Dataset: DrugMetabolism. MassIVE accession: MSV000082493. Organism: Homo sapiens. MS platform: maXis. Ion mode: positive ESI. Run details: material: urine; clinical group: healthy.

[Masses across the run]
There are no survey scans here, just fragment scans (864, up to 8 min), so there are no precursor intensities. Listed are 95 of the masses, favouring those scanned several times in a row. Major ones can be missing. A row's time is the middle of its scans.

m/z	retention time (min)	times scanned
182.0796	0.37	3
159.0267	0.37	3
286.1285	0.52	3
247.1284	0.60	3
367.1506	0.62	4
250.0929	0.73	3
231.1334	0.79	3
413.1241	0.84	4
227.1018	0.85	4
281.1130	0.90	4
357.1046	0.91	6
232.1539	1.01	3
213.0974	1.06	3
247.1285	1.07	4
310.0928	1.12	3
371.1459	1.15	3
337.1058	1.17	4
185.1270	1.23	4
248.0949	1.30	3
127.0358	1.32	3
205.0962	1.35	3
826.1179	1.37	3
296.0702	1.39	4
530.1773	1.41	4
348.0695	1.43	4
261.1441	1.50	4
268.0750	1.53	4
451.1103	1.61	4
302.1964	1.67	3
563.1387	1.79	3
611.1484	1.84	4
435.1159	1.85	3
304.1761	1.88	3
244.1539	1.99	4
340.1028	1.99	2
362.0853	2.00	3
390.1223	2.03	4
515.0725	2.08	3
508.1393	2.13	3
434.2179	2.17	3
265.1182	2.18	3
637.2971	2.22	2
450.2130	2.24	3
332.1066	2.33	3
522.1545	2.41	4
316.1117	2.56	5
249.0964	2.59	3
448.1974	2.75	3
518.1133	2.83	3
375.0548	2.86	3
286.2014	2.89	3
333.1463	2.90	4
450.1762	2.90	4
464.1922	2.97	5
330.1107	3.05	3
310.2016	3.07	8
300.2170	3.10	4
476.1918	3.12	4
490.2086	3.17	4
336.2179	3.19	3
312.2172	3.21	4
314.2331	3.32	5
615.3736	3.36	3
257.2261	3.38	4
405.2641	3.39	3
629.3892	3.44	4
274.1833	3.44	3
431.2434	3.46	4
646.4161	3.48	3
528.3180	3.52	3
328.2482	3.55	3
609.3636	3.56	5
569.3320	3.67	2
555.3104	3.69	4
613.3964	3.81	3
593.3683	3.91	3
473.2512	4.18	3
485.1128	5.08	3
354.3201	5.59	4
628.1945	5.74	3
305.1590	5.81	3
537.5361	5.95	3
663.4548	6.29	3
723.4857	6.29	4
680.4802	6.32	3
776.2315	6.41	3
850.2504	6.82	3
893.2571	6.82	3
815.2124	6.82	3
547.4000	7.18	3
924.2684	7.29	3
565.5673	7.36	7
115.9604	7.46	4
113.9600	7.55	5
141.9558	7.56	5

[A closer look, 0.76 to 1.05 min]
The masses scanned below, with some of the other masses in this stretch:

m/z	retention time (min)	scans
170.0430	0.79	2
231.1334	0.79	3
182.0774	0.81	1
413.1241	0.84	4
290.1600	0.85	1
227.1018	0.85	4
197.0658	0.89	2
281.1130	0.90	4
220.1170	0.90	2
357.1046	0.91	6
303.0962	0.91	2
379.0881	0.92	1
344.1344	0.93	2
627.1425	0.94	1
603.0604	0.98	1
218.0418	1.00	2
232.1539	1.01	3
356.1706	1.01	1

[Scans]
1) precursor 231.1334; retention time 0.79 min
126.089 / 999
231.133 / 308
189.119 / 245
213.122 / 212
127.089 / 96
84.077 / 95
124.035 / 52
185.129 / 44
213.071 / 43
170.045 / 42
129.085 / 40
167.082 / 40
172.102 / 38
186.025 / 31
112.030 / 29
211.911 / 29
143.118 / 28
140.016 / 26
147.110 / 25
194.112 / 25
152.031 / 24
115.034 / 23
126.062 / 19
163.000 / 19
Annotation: Ion formula probably C10H19N2O4+. Some main peaks are unassigned, so the spectrum may be mixed.

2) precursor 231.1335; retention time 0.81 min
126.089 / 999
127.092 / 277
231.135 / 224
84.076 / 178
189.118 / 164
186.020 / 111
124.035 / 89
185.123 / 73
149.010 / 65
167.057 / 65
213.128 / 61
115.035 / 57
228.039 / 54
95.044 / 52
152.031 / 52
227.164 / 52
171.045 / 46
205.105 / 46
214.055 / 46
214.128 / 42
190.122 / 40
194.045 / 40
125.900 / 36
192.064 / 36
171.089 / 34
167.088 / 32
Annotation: The ion is C10H19N2O4+. A better scan would help confirm this. Some main peaks are unassigned, so the spectrum may be mixed.

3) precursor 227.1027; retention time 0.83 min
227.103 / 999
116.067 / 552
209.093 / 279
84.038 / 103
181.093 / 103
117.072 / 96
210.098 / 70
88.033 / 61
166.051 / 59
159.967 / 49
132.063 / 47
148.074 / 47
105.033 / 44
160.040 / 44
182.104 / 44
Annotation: The ion is C10H15N2O4+.

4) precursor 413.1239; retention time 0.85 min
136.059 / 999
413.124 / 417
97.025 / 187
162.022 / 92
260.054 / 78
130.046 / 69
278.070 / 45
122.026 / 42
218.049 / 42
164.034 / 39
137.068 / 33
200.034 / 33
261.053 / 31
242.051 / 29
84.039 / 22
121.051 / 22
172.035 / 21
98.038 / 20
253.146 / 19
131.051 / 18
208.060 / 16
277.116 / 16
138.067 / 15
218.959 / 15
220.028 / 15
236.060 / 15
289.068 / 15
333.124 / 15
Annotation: C15H21N6O6S+; most likely C15H20N6O6S as [M+H]+. No structure assigned. (p = 0.96).
Structure candidates for C15H20N6O6S [M+H]+, most likely first:
CC(=O)NC(CSCC1OC(n2cnc3c(N)ncnc32)C(O)C1O)C(=O)O (in silico) 0.22
none of these 0.78

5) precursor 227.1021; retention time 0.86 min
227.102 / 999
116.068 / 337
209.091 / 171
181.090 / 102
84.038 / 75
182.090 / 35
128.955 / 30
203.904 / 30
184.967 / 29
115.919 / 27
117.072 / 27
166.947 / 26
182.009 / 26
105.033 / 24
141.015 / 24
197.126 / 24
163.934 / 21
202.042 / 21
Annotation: The ion is C10H15N2O4+. A better scan would help confirm this.

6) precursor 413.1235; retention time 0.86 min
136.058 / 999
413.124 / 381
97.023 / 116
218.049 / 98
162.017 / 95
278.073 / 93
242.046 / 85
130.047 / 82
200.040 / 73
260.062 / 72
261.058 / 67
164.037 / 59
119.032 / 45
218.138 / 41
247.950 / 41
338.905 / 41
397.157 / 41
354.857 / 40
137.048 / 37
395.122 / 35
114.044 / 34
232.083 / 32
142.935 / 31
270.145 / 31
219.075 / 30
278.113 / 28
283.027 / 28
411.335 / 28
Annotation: C15H21N6O6S+; most likely C15H20N6O6S as [M+H]+. No structure assigned. A better scan would help confirm this. (p = 0.93).
Structure candidates for C15H20N6O6S [M+H]+, most likely first:
CC(=O)NC(CSCC1OC(n2cnc3c(N)ncnc32)C(O)C1O)C(=O)O (in silico) 0.19
none of these 0.81

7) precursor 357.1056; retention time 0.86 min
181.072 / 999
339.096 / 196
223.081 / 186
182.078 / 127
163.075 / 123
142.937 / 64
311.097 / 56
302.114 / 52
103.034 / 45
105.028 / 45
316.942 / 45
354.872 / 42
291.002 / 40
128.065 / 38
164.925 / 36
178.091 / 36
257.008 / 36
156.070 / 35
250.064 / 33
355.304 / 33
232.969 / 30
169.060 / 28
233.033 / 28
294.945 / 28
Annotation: Formula candidates: C19H15F2N2O3+, score 0.57; C16H16F3N2O4+, score 0.31. If right, neutral C19H14F2N2O3, [M+H]+.

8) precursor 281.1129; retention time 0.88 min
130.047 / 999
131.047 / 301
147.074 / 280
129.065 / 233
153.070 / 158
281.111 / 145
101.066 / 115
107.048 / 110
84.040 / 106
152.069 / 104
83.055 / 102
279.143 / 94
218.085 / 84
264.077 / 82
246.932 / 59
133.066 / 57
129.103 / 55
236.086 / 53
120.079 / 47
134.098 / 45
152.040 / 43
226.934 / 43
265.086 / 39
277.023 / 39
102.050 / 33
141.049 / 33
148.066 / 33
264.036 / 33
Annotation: The ion is C13H17N2O5+. A better scan would help confirm this. Some main peaks are unassigned, so the spectrum may be mixed.

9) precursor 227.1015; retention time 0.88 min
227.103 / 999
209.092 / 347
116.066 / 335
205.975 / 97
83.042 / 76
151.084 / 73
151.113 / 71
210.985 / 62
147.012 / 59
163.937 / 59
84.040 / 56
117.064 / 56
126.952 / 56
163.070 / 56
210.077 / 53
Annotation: The ion is C10H15N2O4+. A better scan would help confirm this.

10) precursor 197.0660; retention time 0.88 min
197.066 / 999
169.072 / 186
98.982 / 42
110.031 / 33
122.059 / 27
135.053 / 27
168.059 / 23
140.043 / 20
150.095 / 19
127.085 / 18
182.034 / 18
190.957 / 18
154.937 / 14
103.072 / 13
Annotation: The ion is C7H9N4O3+. A better scan would help confirm this.

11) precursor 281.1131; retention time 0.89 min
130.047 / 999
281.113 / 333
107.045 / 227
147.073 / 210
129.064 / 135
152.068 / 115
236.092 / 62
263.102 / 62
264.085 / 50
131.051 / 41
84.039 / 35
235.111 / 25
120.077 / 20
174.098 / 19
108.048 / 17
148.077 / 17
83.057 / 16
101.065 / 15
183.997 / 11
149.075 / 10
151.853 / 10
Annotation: C13H17N2O5+; most likely C13H16N2O5 as [M+H]+. No structure assigned. Some main peaks are unassigned, so the spectrum may be mixed.

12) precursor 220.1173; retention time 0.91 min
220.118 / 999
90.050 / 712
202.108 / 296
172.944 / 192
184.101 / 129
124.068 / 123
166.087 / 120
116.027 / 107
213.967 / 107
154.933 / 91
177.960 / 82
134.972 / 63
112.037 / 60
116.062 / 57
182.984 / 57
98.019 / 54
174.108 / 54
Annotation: The ion is C9H18NO5+.

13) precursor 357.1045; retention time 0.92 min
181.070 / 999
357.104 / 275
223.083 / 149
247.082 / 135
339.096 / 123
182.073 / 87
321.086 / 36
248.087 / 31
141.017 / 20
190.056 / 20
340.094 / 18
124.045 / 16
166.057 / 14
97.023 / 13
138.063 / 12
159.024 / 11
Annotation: Formula candidates: C16H16F3N2O4+, score 0.20. Mass differences fit C6H8O6 to 181.070.

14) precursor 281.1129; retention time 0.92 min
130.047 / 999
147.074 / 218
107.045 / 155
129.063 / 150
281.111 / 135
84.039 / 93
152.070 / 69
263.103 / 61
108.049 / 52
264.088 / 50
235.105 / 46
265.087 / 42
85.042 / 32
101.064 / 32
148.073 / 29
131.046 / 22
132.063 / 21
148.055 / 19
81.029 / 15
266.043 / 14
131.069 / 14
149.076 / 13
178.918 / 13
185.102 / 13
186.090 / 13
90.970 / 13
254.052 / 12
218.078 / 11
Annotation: The ion is C13H17N2O5+. A better scan would help confirm this. Some main peaks are unassigned, so the spectrum may be mixed.

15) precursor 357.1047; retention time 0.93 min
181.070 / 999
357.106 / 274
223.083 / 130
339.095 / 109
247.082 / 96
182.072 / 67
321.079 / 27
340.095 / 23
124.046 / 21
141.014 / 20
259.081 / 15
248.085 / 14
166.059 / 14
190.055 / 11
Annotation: Formula candidates: C16H16F3N2O4+, score 0.35; C13H17N4O8+, score 0.26; C16H18N2NaO6+, score 0.13. Mass differences fit C6H8O6 to 181.070.

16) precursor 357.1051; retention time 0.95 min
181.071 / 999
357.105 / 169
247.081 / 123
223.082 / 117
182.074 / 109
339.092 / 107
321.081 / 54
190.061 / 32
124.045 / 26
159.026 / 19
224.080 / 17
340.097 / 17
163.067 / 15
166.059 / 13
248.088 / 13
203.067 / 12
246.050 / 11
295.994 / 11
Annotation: Formula candidates: C16H16F3N2O4+, score 0.37. Mass differences fit H2O to 339.092, C6H8O6 to 181.071.

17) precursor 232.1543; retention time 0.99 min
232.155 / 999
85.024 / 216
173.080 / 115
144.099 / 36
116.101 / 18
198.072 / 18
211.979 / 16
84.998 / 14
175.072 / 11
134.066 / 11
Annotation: The ion is C11H22NO4+.

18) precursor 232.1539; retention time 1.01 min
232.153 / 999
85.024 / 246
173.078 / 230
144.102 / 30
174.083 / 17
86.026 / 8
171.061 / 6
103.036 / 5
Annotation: The ion is C11H22NO4+. A better scan would help confirm this.

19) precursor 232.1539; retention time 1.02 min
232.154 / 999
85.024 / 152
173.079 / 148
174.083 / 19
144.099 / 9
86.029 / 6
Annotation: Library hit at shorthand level: CAR 4:0 | C11H21NO4 | [M+H]+. The spectrum gives chain length, not branching or attachment site.

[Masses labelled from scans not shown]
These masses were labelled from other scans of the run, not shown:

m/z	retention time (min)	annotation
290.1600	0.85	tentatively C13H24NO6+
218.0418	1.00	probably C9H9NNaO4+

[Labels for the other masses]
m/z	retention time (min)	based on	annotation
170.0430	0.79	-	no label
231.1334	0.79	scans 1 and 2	tentatively C10H19N2O4+ (the spectrum may be mixed)
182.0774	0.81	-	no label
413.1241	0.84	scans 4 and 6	probably C15H20N6O6S [M+H]+
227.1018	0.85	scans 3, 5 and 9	probably C10H15N2O4+
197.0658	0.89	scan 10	probably C7H9N4O3+
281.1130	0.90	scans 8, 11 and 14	probably C13H16N2O5 [M+H]+ (the spectrum may be mixed)
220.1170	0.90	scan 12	probably C9H18NO5+
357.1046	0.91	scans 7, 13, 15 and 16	no label
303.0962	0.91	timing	probably [M+Na]+ of the molecule that gives 281.1130 (C13H16N2O5)
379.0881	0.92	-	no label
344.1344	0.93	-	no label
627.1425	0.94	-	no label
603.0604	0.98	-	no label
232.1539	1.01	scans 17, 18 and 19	putatively CAR 4:0, C11H21NO4 [M+H]+
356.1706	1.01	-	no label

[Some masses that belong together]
- At 0.90 min, 2 masses probably come from one molecule, C13H16N2O5: 281.1130 [M+H]+ and 303.0962 [M+Na]+.